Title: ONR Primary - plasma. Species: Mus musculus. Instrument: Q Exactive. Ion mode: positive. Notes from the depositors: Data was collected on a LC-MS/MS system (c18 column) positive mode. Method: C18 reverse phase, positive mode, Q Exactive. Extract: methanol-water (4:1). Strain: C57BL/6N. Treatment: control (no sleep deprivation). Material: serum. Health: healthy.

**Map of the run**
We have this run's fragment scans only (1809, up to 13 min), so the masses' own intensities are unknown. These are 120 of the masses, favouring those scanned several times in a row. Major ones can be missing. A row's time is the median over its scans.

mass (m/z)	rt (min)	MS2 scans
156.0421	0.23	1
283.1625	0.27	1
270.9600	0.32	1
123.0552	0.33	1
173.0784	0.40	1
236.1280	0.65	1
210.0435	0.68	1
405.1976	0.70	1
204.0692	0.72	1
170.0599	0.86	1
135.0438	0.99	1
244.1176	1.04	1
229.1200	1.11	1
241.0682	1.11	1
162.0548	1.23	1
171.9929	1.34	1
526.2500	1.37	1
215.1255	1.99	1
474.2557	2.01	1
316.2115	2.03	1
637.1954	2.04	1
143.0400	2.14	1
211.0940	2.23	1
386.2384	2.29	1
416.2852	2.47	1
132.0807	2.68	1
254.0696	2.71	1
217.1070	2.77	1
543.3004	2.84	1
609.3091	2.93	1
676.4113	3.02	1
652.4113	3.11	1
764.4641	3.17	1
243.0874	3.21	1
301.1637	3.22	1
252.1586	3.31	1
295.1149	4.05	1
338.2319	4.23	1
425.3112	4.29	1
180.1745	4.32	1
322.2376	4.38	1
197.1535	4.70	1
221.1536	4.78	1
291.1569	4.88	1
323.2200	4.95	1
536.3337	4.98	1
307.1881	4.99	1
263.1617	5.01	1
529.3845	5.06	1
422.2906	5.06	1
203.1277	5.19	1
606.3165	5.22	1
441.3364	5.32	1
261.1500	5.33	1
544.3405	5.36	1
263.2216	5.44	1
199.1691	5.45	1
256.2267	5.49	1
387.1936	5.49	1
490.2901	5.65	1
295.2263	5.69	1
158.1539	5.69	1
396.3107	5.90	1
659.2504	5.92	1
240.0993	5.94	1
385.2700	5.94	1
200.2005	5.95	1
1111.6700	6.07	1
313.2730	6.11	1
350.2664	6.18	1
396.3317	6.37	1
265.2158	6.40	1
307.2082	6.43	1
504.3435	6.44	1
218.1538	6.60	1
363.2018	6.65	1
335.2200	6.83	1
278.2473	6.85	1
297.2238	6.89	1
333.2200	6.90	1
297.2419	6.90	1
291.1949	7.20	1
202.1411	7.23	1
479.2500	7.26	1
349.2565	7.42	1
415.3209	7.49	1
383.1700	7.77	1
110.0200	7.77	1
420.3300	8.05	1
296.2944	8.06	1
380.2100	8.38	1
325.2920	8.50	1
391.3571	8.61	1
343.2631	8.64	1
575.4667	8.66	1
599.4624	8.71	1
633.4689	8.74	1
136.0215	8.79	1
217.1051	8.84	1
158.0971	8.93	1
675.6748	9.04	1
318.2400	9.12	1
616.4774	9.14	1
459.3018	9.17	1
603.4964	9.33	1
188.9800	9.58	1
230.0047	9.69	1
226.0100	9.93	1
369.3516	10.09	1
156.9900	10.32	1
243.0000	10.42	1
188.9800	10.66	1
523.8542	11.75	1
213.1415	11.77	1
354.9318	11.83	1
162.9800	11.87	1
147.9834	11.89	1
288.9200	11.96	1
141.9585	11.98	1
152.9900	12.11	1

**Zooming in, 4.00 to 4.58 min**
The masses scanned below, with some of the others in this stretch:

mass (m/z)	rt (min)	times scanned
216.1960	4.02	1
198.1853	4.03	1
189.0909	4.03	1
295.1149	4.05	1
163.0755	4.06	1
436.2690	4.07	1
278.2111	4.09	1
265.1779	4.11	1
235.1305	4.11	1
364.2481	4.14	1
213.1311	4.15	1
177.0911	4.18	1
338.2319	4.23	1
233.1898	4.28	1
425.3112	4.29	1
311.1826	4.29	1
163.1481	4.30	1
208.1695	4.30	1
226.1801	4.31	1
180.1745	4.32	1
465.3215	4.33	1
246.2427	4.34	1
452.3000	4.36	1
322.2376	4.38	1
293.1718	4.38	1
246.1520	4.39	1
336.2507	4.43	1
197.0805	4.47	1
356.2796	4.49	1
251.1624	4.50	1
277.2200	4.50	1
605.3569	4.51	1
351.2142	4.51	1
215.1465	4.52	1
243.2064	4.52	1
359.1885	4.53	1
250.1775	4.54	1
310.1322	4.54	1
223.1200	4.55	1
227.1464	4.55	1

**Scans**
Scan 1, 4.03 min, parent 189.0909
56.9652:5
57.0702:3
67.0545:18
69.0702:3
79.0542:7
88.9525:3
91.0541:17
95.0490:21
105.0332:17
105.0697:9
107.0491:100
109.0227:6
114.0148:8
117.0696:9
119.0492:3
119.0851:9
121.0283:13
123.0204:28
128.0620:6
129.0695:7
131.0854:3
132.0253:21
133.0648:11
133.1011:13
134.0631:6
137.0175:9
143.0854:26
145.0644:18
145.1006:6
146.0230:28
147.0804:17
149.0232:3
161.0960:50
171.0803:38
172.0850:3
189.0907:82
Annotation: The ion is C12H13O2+. (p = 1.00).
Fragment ions:
  67.0545 = C5H7+
  79.0542 = C6H7+
  91.0541 = C7H7+ loss of C5H6O2
  95.0490 = C6H7O+ loss of C6H6O
  105.0332 = C7H5O+ loss of C5H8O
  105.0697 = C8H9+ loss of C4H4O2
  107.0491 = C7H7O+ loss of C5H6O
  117.0696 = C9H9+ loss of C3H4O2
  119.0851 = C9H11+ loss of C3H2O2
  121.0283 = C7H5O2+ loss of C5H8
  129.0695 = C10H9+ loss of C2H4O2
  133.0648 = C9H9O+ loss of C3H4O
  133.1011 = C10H13+ loss of C2O2
  143.0854 = C11H11+ loss of CH2O2
  145.0644 = C10H9O+ loss of C2H4O
  145.1006 = C11H13+ loss of CO2
  147.0804 = C10H11O+ loss of C2H2O
  161.0960 = C11H13O+ loss of CO
  171.0803 = C12H11O+ loss of H2O
  189.0907 = C12H13O2+ (precursor)

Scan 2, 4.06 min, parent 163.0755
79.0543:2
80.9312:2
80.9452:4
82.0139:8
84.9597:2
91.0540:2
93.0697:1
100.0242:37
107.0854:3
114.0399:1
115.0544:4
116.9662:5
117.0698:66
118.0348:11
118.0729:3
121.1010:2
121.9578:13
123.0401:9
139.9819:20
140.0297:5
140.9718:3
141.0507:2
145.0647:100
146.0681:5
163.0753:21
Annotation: Ion C10H11O2+, likely [M+H]+ of C10H10O2; structure open. (p = 0.98).
Fragment ions:
  117.0698 = C9H9+ loss of CH2O2
  145.0647 = C10H9O+ loss of H2O
  163.0753 = C10H11O2+ (precursor)

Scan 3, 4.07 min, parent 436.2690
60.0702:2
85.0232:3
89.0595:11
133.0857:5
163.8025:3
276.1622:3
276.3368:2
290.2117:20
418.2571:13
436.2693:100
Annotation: The ion is C24H38NO6+. (p = 0.93).
Fragment ions:
  290.2117 = C18H28NO2+
  436.2693 = C24H38NO6+ (precursor)

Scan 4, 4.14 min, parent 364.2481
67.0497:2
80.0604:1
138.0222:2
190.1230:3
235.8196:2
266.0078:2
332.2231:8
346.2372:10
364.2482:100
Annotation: The ion is C21H34NO4+. (p = 0.98).
Fragment ions:
  190.1230 = C12H16NO+
  332.2231 = C20H30NO3+ loss of CH4O
  346.2372 = C21H32NO3+ loss of H2O
  364.2482 = C21H34NO4+ (precursor)
Ranked candidates for C21H33NO4 [M+H]+:
  COc1cc2c(cc1OCCCO)CCN1CC(CC(C)C)C(O)CC21: 0.11
  Cardiopetalidine, CCN1CC2(C)CCC(O)C34C5CC6CCC(O)(C5C6O)C(O)(CC23)C14: 0.08
  CCN1CC2(C)CCC(O)C34C1C(CC23)C1(O)CC2(OC)CC4C21CO: 0.05
  other: 0.76

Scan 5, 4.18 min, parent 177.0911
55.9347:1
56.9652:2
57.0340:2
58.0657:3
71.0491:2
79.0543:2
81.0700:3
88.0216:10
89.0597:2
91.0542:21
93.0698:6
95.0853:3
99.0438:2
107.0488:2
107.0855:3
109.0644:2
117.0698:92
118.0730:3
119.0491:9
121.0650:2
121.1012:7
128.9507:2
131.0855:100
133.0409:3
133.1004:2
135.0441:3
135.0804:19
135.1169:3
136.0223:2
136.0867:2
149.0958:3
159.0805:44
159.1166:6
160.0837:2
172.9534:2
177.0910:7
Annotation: Ion C11H13O2+, likely [M+H]+ of C11H12O2; structure open. (p = 0.97).
Fragment ions:
  91.0542 = C7H7+ loss of C4H6O2
  93.0698 = C7H9+ loss of C4H4O2
  117.0698 = C9H9+ loss of C2H4O2
  119.0491 = C8H7O+ loss of C3H6O
  121.1012 = C9H13+ loss of C2O2
  131.0855 = C10H11+ loss of CH2O2
  135.0804 = C9H11O+ loss of C2H2O
  159.0805 = C11H11O+ loss of H2O
  177.0910 = C11H13O2+ (precursor)

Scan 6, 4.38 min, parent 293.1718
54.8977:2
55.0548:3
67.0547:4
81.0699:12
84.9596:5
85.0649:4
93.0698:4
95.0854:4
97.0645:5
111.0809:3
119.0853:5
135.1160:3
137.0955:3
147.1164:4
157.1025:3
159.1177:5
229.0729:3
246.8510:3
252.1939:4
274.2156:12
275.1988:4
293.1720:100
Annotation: The ion is C15H26NaO4+. This ion alone may not settle the call. (p = 0.92).
Fragment ions:
  55.0548 = C4H7+
  67.0547 = C5H7+
  81.0699 = C6H9+
  85.0649 = C5H9O+
  93.0698 = C7H9+
  95.0854 = C7H11+
  97.0645 = C6H9O+
  111.0809 = C7H11O+
  119.0853 = C9H11+
  135.1160 = C10H15+
  137.0955 = C9H13O+
  147.1164 = C11H15+
  159.1177 = C12H15+
  293.1720 = C15H26NaO4+ (precursor)

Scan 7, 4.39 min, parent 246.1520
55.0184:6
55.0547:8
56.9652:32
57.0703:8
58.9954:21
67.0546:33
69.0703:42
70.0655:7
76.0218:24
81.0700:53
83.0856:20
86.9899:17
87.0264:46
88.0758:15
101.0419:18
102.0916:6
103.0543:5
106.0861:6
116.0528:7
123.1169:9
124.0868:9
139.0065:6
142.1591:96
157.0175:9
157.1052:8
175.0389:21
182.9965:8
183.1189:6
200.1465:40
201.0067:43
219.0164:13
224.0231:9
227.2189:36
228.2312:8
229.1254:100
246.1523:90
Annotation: Tentatively 2-octyl-1,3-thiazolidine-4-carboxylic acid, CCCCCCCCC1NC(C(=O)O)CS1 (C12H23NO2S, [M+H]+). (p = 0.68). Class: Carboxylic acids and derivatives.
Fragment ions:
  55.0184 = C3H3O+
  55.0547 = C4H7+
  57.0703 = C4H9+
  58.9954 = C2H3S+
  67.0546 = C5H7+
  69.0703 = C5H9+
  70.0655 = C4H8N+
  76.0218 = C2H6NS+
  81.0700 = C6H9+
  83.0856 = C6H11+
  86.9899 = C3H3OS+
  87.0264 = C4H7S+
  88.0758 = C4H10NO+
  101.0419 = C5H9S+
  102.0916 = C5H12NO+
  103.0543 = C8H7+
  106.0861 = C4H12NO2+
  116.0528 = C5H10NS+
  123.1169 = C9H15+
  142.1591 = C9H20N+
  157.1052 = C9H17S+ loss of C3H7NO2
  200.1465 = C11H22NS+ loss of CH2O2
  229.1254 = C12H21O2S+ loss of NH3
  246.1523 = C12H24NO2S+ (precursor)
Ranked candidates for C12H23NO2S [M+H]+:
  2-octyl-1,3-thiazolidine-4-carboxylic acid, CCCCCCCCC1NC(C(=O)O)CS1: 0.68
  other: 0.32

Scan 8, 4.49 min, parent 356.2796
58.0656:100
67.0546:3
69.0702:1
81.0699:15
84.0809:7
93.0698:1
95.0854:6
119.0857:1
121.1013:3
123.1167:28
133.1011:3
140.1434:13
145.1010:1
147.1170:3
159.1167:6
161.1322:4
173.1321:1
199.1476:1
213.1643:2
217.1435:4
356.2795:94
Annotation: The ion is C20H38NO4+. (p = 1.00). Class: Fatty Acyls.
Fragment ions:
  58.0656 = C3H8N+
  81.0699 = C6H9+
  84.0809 = C5H10N+
  95.0854 = C7H11+
  123.1167 = C9H15+
  140.1434 = C9H18N+
  159.1167 = C12H15+
  356.2795 = C20H38NO4+ (precursor)

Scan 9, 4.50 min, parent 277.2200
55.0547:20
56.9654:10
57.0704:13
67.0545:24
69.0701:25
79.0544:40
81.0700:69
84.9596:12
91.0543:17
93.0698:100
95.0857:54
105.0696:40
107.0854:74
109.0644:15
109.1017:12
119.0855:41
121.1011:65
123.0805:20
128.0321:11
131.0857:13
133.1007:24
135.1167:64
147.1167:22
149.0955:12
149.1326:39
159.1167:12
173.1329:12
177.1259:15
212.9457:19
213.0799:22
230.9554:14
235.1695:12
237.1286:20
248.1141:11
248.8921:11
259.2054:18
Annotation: Small ions: 69.0701 C5H9+, 67.0545 C5H7+, 57.0704 C4H9+, 55.0547 C4H7+. Tentative formulas, best first: C15H33O2S+ 0.09. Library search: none.

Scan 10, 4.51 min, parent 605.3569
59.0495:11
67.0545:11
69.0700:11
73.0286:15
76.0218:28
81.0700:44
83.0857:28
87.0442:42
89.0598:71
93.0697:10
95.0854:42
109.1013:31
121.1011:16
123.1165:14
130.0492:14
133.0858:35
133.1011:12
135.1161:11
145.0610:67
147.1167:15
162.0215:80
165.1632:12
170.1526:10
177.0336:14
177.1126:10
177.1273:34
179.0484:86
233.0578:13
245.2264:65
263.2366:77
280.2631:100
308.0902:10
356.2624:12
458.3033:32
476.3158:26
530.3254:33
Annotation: Neutral losses: C2H5NO2 to 530.3254, C5H7NO3 to 476.3158. Small ions: 165.1632 C12H21+, 147.1167 C11H15+, 145.0610 C5H9N2O3+, 133.1011 C10H13+, 133.0858 C6H13O3+, 123.1165 C9H15+, 121.1011 C9H13+, 109.1013 C8H13+, 95.0854 C7H11+, 93.0697 C7H9+, 89.0598 C4H9O2+, 87.0442 C4H7O2+, 83.0857 C6H11+, 81.0700 C6H9+, 73.0286 C3H5O2+, 69.0700 C5H9+, 67.0545 C5H7+, 59.0495 C3H7O+. Commonly read as 133.0858 (polyethylene glycol unit), 89.0598 (polyethylene glycol unit), though other structures fit. Formula: undetermined. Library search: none.

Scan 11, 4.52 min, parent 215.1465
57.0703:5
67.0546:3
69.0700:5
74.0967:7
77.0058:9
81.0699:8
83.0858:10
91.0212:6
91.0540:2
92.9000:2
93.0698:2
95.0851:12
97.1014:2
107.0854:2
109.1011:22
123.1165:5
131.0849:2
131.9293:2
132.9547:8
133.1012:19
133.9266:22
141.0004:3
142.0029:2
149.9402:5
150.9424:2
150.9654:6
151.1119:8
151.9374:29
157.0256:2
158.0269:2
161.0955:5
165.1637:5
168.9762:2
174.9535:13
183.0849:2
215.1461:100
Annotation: Ion C12H23OS+, likely [M+H]+ of C12H22OS; structure open. This scan alone may not settle the call. (p = 0.86).
Fragment ions:
  57.0703 = C4H9+
  67.0546 = C5H7+
  69.0700 = C5H9+
  77.0058 = C2H5OS+
  81.0699 = C6H9+
  83.0858 = C6H11+
  91.0212 = C3H7OS+
  91.0540 = C7H7+
  93.0698 = C7H9+
  95.0851 = C7H11+
  97.1014 = C7H13+
  107.0854 = C8H11+
  109.1011 = C8H13+
  123.1165 = C9H15+ loss of C3H8OS
  133.1012 = C10H13+
  151.1119 = C10H15O+
  165.1637 = C12H21+ loss of H2OS
  215.1461 = C12H23OS+ (precursor)

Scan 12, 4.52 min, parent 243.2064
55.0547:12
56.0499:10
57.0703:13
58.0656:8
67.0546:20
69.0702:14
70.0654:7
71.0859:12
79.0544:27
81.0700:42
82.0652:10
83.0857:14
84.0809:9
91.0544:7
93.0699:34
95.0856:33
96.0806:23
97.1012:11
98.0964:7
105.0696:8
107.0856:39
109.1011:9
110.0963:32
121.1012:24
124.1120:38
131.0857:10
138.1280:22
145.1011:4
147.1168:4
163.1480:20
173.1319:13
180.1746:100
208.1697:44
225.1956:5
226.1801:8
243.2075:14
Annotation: Ion C13H27N2O2+, likely [M+NH4]+ of C13H23NO2; structure open. (p = 0.73).
Fragment ions:
  55.0547 = C4H7+
  56.0499 = C3H6N+
  57.0703 = C4H9+
  58.0656 = C3H8N+
  67.0546 = C5H7+
  69.0702 = C5H9+
  70.0654 = C4H8N+
  71.0859 = C5H11+
  79.0544 = C6H7+
  81.0700 = C6H9+
  82.0652 = C5H8N+
  83.0857 = C6H11+
  84.0809 = C5H10N+
  91.0544 = C7H7+
  93.0699 = C7H9+
  95.0856 = C7H11+
  96.0806 = C6H10N+
  97.1012 = C7H13+
  98.0964 = C6H12N+
  105.0696 = C8H9+
  107.0856 = C8H11+
  109.1011 = C8H13+
  110.0963 = C7H12N+
  121.1012 = C9H13+
  124.1120 = C8H14N+
  131.0857 = C10H11+
  138.1280 = C9H16N+
  163.1480 = C12H19+
  180.1746 = C12H22N+ loss of CH5NO2
  208.1697 = C13H22NO+ loss of H2O + NH3
  225.1956 = C13H25N2O+ loss of H2O
  226.1801 = C13H24NO2+ loss of NH3
  243.2075 = C13H27N2O2+ (precursor)
Ranked candidates for C13H23NO2 [M+NH4]+:
  12-cyanododecanoic acid, N#CCCCCCCCCCCCC(=O)O: 0.32
  other: 0.68

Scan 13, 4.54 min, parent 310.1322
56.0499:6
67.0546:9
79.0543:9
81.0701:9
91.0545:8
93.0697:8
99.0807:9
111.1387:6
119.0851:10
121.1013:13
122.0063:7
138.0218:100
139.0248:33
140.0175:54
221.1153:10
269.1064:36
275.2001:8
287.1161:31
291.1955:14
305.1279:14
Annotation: Small ions: 121.1013 C9H13+, 119.0851 C9H11+, 99.0807 C6H11O+, 93.0697 C7H9+, 91.0545 C7H7+, 81.0701 C6H9+, 79.0543 C6H7+, 67.0546 C5H7+, 56.0499 C3H6N+. Formula: undetermined. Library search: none.

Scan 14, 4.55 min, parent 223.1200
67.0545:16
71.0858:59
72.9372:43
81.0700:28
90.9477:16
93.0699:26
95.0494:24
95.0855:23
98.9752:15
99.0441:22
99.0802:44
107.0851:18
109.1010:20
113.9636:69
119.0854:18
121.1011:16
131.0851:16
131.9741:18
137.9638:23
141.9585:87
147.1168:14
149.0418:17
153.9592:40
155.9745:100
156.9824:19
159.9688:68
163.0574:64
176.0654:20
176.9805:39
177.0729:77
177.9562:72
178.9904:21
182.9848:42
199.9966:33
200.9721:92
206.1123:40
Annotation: Small ions: 147.1168 C11H15+, 131.0851 C10H11+, 121.1011 C9H13+, 119.0854 C9H11+, 107.0851 C8H11+, 99.0802 C6H11O+, 95.0855 C7H11+, 93.0699 C7H9+, 81.0700 C6H9+, 71.0858 C5H11+, 67.0545 C5H7+. Formula: undetermined. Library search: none.

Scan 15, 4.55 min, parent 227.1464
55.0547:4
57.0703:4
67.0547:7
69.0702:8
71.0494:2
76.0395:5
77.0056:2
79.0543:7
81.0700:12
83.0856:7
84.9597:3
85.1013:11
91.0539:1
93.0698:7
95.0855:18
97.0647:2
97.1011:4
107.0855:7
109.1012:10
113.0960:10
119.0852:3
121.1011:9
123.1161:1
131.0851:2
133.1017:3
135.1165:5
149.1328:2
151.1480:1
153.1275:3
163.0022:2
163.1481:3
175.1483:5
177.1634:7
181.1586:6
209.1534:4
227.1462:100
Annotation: Ion formula probably C13H23OS+. (p = 0.63).
Fragment ions:
  55.0547 = C4H7+
  57.0703 = C4H9+
  67.0547 = C5H7+
  69.0702 = C5H9+
  71.0494 = C4H7O+
  77.0056 = C2H5OS+
  79.0543 = C6H7+
  81.0700 = C6H9+
  83.0856 = C6H11+
  85.1013 = C6H13+
  91.0539 = C7H7+
  93.0698 = C7H9+
  95.0855 = C7H11+
  97.0647 = C6H9O+
  97.1011 = C7H13+
  107.0855 = C8H11+
  109.1012 = C8H13+
  113.0960 = C7H13O+
  119.0852 = C9H11+
  121.1011 = C9H13+
  123.1161 = C9H15+
  131.0851 = C10H11+
  133.1017 = C10H13+
  135.1165 = C10H15+ loss of C3H8OS
  149.1328 = C11H17+ loss of C2H6OS
  151.1480 = C11H19+ loss of C2H4OS
  153.1275 = C10H17O+ loss of C3H6S
  163.1481 = C12H19+ loss of CH4OS
  175.1483 = C13H19+
  177.1634 = C13H21+ loss of H2OS
  181.1586 = C12H21O+ loss of CH2S
  227.1462 = C13H23OS+ (precursor)

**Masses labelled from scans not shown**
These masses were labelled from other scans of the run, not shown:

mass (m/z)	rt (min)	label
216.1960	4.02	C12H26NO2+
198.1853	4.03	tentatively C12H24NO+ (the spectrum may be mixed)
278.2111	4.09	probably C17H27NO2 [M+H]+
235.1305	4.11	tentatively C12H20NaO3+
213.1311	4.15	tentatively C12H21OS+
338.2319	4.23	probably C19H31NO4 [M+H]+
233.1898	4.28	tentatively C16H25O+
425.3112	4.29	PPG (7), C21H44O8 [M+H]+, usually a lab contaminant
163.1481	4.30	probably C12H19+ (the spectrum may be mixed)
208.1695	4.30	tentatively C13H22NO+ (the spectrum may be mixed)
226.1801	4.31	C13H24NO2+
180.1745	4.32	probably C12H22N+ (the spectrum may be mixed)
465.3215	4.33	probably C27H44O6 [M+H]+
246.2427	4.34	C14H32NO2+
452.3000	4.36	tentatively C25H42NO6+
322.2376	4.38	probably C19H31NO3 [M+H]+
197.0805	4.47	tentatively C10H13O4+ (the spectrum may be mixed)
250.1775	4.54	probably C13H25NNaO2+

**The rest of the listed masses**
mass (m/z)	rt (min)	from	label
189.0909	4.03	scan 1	C12H13O2+
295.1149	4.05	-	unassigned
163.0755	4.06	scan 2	probably C10H10O2 [M+H]+
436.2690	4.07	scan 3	C24H38NO6+
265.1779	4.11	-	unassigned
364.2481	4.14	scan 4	C21H34NO4+
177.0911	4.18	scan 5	probably C11H12O2 [M+H]+
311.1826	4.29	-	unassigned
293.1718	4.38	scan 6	probably C15H26NaO4+
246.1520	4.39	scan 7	tentatively 2-octyl-1,3-thiazolidine-4-carboxylic acid, C12H23NO2S [M+H]+
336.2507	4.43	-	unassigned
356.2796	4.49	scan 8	C20H38NO4+
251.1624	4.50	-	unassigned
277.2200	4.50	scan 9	unassigned
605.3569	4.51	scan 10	unassigned
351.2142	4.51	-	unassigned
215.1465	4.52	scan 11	probably C12H22OS [M+H]+
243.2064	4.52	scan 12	probably C13H23NO2 [M+NH4]+
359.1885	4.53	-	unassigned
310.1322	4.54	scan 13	unassigned
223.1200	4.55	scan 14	unassigned
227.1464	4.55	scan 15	tentatively C13H23OS+